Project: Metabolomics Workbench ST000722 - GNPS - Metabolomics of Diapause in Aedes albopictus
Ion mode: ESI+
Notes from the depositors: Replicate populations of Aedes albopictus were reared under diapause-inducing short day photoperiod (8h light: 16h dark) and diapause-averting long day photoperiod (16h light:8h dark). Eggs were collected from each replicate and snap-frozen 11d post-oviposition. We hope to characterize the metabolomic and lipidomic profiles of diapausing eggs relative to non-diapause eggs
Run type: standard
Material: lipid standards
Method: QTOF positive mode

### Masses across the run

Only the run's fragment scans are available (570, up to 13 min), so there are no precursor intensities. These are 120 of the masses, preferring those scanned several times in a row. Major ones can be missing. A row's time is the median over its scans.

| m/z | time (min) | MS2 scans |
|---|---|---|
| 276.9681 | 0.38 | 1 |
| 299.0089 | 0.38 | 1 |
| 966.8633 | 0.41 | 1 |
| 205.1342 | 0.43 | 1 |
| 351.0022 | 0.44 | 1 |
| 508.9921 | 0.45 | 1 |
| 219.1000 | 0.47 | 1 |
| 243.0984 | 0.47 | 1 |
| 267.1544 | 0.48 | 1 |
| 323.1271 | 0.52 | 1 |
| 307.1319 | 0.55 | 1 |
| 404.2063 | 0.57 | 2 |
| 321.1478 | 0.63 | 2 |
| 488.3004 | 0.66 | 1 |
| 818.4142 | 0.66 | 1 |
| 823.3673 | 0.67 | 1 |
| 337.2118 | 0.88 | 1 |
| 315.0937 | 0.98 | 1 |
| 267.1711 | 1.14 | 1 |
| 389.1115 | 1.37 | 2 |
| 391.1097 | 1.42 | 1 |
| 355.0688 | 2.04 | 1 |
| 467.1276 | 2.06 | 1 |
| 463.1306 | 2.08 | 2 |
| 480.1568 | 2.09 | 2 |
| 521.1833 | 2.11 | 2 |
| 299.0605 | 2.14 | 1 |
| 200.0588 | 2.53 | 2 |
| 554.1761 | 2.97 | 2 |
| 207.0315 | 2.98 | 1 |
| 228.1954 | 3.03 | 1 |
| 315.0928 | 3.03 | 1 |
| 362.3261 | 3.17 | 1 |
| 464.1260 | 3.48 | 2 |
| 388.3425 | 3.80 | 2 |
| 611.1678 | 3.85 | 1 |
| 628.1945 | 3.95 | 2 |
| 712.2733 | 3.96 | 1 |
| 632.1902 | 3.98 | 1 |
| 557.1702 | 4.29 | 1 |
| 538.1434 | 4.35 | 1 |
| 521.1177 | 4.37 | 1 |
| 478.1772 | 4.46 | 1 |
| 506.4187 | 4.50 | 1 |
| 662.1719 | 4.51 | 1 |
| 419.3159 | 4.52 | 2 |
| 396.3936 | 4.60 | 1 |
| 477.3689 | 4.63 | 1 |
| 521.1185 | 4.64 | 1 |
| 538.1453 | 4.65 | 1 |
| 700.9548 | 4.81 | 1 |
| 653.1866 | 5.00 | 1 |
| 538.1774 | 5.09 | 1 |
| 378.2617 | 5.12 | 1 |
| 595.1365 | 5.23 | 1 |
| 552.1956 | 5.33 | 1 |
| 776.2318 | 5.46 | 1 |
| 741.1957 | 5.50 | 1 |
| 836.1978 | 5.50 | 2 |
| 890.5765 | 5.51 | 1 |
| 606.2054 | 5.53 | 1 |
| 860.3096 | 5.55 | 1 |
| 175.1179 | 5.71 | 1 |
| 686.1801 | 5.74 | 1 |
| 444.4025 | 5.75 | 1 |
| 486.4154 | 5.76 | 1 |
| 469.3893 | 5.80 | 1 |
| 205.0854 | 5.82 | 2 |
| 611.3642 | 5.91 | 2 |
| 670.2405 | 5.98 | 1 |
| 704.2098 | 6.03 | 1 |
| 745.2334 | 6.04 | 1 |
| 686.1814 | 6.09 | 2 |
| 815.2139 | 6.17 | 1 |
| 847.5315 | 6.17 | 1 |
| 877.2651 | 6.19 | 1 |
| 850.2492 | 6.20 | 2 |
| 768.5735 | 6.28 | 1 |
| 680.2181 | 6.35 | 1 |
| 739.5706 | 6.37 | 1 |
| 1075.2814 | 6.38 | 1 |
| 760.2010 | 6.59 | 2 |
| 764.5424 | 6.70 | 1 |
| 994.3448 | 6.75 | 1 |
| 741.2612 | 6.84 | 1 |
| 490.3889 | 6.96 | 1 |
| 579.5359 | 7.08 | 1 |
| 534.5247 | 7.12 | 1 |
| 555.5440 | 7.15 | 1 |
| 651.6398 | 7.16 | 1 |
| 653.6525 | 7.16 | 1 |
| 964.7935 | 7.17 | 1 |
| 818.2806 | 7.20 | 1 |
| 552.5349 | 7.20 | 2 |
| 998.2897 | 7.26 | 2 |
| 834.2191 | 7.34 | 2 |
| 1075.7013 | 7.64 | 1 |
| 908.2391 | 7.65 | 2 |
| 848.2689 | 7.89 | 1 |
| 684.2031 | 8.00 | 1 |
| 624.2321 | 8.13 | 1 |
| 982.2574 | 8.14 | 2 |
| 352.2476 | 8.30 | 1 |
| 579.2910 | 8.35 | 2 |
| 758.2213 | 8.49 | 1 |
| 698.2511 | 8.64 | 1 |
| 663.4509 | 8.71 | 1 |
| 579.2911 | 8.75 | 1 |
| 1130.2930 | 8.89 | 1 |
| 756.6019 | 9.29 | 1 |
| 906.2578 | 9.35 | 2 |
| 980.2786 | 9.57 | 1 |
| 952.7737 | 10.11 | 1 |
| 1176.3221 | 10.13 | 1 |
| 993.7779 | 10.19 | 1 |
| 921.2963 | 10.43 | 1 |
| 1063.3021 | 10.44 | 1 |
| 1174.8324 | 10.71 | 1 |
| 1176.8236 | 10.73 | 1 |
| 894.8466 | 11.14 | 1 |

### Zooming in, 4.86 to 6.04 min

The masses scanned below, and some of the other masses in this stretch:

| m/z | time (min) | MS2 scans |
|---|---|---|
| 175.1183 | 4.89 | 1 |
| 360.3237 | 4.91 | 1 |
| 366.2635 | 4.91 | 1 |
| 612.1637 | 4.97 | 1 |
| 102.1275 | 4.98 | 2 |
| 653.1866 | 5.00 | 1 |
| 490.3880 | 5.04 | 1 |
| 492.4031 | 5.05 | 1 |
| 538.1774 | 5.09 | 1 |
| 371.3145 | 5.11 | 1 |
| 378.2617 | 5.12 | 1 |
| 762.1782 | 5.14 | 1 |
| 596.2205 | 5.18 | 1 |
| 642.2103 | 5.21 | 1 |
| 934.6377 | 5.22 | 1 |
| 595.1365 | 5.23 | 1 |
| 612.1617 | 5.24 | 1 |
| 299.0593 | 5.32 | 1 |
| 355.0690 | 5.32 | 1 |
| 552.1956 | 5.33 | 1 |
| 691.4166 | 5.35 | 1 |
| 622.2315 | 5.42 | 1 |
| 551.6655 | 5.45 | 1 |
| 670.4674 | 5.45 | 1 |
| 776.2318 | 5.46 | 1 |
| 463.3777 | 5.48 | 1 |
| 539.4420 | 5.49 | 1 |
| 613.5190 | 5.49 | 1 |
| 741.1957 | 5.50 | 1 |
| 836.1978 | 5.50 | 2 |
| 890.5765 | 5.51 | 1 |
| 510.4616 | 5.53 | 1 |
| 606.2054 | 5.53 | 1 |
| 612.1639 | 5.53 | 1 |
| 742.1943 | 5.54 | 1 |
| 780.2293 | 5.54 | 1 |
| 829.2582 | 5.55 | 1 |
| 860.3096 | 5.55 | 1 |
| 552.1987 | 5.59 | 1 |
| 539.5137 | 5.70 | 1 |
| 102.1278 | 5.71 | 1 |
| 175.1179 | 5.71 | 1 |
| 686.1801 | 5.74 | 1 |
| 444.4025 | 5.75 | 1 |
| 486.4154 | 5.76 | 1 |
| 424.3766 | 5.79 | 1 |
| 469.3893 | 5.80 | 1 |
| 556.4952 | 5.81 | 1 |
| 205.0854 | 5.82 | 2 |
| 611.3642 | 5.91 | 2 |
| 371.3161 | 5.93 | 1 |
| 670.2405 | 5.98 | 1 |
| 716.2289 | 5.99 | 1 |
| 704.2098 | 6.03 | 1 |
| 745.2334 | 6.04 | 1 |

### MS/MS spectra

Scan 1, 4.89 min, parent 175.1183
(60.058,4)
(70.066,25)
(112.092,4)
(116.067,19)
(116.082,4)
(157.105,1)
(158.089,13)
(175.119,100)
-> Ion formula probably C6H15N4O2+. This scan alone may not settle the call.

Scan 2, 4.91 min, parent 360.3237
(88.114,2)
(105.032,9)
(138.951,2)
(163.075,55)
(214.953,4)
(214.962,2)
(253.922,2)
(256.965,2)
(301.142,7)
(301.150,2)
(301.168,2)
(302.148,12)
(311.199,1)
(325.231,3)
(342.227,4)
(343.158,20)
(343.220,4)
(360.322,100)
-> Ion formula probably C22H43NNaO+. This ion alone may not settle the call.

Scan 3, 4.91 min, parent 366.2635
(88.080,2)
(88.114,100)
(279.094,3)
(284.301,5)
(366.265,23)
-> Ion formula probably C21H36NO4+. This scan alone may not settle the call. Much of the strong signal is not assigned to this ion.

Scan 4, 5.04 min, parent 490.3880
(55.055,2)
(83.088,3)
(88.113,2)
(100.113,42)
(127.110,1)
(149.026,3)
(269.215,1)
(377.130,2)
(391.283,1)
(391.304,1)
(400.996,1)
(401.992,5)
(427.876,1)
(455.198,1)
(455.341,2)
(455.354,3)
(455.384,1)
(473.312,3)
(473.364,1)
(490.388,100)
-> Ion formula probably C30H52NO4+. Confidence 0.51.
Peaks:
88.113 = C5H14N+
100.113 = C6H14N+
455.354 = C30H47O3+ (H2O + NH3 lost)
490.388 = C30H52NO4+ precursor

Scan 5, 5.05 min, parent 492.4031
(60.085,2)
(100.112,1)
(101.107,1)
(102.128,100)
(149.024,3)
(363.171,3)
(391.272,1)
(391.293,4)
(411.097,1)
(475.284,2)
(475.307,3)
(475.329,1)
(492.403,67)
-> Ion formula probably C30H54NO4+. Confidence 0.81.

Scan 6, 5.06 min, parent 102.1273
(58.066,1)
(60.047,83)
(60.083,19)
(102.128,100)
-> Ion formula probably C6H16N+.

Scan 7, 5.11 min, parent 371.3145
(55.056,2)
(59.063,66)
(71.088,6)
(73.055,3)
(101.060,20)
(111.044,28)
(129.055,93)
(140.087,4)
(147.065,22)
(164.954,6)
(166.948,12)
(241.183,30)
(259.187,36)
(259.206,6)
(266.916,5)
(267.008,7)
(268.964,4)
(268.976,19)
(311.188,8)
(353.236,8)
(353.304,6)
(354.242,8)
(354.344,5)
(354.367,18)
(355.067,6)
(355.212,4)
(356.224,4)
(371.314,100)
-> Composition C22H43O4+; not identified further. This scan alone may not settle the call.

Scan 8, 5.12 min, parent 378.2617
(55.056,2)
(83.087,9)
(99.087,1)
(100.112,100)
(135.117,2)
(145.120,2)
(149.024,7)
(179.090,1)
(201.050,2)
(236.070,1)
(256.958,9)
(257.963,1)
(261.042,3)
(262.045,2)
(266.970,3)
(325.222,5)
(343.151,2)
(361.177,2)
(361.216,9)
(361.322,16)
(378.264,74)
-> C22H36NO4+; most likely C22H35NO4 as [M+H]+. No structure assigned. Confidence 0.79. Class: Benzene and substituted derivatives. This scan alone may not settle the call.
Peaks:
100.112 = C6H14N+
149.024 = C8H5O3+
378.264 = C22H36NO4+ precursor

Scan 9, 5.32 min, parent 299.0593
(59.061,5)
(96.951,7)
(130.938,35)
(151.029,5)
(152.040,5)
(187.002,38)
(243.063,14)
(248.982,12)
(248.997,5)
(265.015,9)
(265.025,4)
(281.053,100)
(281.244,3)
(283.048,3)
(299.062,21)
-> Reads as siloxane background ion. Confidence 0.95.

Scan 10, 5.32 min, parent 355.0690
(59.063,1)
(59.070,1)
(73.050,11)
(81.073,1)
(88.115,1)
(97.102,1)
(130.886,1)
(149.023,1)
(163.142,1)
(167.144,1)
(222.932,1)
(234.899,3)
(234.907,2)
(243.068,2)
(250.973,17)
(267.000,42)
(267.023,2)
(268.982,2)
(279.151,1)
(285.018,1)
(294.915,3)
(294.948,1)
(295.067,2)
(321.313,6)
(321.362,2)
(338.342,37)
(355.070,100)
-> Reads as siloxane background ion. Confidence 0.95.

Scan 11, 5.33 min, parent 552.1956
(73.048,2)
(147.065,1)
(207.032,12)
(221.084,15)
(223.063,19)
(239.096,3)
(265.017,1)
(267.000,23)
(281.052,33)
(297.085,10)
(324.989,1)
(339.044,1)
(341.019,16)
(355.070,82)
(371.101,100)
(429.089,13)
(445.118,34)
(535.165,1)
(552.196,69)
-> No formula scored well. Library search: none. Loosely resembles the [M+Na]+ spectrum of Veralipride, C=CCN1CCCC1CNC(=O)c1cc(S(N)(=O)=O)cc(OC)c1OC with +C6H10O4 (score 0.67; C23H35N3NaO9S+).

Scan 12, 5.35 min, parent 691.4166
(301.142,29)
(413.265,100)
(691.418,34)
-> Ion formula probably C40H60NaO8+. This scan alone may not settle the call. Confidence 0.72.
Peaks:
413.265 = C24H38NaO4+
691.418 = C40H60NaO8+ precursor

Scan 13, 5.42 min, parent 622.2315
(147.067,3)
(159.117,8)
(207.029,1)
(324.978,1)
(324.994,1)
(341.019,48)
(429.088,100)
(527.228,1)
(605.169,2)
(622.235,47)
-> Reads as siloxane background ion. Confidence 0.95.

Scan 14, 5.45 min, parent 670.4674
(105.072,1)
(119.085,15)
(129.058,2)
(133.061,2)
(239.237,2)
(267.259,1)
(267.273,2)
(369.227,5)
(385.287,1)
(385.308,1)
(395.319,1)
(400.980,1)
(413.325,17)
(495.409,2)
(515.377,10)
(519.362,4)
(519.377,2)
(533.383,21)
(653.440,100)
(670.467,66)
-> C40H64NO7+; most likely C40H60O7 as [M+NH4]+. No structure assigned. Confidence 0.78.
Peaks:
119.085 = C9H11+
369.227 = C20H33O6+
413.325 = C24H45O5+
515.377 = C32H51O5+
533.383 = C32H53O6+
653.440 = C40H61O7+ (NH3 lost)
670.467 = C40H64NO7+ precursor

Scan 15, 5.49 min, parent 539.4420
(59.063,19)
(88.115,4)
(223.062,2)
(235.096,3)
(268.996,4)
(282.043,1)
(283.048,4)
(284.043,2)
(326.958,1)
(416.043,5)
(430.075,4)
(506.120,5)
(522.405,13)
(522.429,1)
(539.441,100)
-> Composition C31H59N2O5+; not identified further. This ion alone may not settle the call.

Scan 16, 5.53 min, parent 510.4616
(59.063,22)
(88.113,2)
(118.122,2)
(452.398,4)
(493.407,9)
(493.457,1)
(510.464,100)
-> By mass alone: 118.122 C6H16NO+, 88.113 C5H14N+. No formula scored well. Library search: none.

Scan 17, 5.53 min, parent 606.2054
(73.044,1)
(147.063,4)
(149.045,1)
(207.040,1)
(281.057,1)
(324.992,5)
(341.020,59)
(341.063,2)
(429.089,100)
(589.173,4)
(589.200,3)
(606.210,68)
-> Reads as siloxane background ion. Confidence 0.95.

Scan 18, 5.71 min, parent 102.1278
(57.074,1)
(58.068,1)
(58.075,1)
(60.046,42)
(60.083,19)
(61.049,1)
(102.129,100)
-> Ion formula probably C6H16N+.

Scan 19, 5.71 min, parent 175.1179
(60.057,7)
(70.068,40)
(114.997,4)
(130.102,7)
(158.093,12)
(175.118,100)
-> Composition C6H15N4O2+; not identified further.

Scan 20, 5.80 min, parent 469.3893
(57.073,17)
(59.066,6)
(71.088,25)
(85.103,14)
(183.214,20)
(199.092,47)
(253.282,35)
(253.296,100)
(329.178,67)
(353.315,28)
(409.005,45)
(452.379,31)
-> Ion formula probably C28H53O5+. This ion alone may not settle the call.

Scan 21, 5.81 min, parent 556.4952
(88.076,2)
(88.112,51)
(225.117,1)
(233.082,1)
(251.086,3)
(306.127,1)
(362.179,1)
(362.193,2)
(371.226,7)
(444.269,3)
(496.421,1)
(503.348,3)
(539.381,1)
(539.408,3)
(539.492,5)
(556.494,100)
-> By mass alone: 88.112 C5H14N+. Candidate ion formulas, none certain: C33H66NO5+, score 0.36. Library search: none.

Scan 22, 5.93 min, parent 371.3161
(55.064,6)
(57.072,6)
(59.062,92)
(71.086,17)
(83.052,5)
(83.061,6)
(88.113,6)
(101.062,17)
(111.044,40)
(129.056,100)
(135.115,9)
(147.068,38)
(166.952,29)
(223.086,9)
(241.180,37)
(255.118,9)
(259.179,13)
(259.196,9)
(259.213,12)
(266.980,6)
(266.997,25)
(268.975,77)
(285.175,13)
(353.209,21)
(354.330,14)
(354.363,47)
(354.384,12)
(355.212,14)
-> By mass alone: 88.113 C5H14N+, 83.061 C4H7N2+, 71.086 C5H11+, 59.062 C2H7N2+. No formula scored well. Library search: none.

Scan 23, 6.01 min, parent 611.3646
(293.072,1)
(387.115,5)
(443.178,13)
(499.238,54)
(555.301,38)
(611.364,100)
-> Ion formula probably C40H52O3P+. Confidence 0.66.
Chance of each structure for C40H51O3P [M+H]+:
CC(C)(C)c1ccc(OP(Oc2ccc(-c3ccccc3)cc2)Oc2ccc(C(C)(C)C)cc2C(C)(C)C)c(C(C)(C)C)c1 (in silico) 10%
other 90%
Peaks:
387.115 = C24H20O3P+
443.178 = C28H28O3P+
499.238 = C32H36O3P+
555.301 = C36H44O3P+ (C4H8 lost)
611.364 = C40H52O3P+ precursor

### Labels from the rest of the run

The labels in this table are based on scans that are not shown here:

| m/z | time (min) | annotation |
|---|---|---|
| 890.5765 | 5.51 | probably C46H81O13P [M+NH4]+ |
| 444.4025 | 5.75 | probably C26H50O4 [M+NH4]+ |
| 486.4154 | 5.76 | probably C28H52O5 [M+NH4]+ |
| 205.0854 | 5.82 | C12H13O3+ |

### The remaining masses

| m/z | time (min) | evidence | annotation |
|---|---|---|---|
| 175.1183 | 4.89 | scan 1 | tentatively C6H15N4O2+ |
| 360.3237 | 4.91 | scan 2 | tentatively C22H43NNaO+ |
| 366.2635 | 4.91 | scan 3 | tentatively C21H36NO4+ (the spectrum may be mixed) |
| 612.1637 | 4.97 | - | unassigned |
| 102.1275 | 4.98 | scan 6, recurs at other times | tentatively C6H16N+ (perhaps background, or a peak's tail) |
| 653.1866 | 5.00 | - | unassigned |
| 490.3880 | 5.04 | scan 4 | tentatively C30H52NO4+ |
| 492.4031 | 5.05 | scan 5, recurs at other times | tentatively C30H54NO4+ (perhaps background, or a peak's tail) |
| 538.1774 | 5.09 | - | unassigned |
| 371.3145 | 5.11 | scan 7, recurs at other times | probably C22H43O4+ (perhaps background, or a peak's tail) |
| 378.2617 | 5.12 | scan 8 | probably C22H35NO4 [M+H]+ |
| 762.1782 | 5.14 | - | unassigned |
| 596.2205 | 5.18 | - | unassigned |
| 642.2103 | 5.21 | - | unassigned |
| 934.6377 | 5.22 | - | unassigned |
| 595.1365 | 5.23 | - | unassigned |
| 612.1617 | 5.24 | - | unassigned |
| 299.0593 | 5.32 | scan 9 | probably a siloxane background ion |
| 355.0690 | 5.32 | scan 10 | probably a siloxane background ion |
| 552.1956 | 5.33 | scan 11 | unassigned |
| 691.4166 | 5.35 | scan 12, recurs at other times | tentatively C40H60NaO8+ (perhaps background, or a peak's tail) |
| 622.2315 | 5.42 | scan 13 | probably a siloxane background ion |
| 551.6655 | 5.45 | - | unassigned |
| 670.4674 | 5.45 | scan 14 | probably C40H60O7 [M+NH4]+ |
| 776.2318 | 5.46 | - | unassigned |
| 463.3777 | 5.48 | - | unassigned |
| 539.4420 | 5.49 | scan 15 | probably C31H59N2O5+ |
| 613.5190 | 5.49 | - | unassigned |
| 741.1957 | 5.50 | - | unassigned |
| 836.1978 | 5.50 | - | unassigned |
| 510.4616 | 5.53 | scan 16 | unassigned |
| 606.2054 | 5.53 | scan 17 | probably a siloxane background ion |
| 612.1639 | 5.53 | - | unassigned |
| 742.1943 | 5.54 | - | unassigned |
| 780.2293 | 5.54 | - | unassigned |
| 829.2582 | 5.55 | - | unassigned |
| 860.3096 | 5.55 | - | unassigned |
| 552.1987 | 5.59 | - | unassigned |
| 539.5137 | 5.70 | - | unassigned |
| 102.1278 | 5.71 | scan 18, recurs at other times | tentatively C6H16N+ (perhaps background, or a peak's tail) |
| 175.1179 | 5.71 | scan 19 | probably C6H15N4O2+ |
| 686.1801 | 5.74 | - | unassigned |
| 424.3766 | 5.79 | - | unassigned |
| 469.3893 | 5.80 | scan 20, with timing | probably [M+H]+ of the molecule that gives 486.4154 (C28H52O5) |
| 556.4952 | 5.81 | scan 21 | unassigned |
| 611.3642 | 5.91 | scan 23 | tentatively C40H52O3P+ |
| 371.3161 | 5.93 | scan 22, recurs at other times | unassigned (perhaps background, or a peak's tail) |
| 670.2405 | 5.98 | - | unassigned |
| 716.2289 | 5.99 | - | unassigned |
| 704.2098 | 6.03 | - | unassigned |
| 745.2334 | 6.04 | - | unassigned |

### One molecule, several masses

- At 5.76 min, 2 masses probably come from one molecule, C28H52O5: 486.4154 [M+NH4]+ and 469.3893 [M+H]+.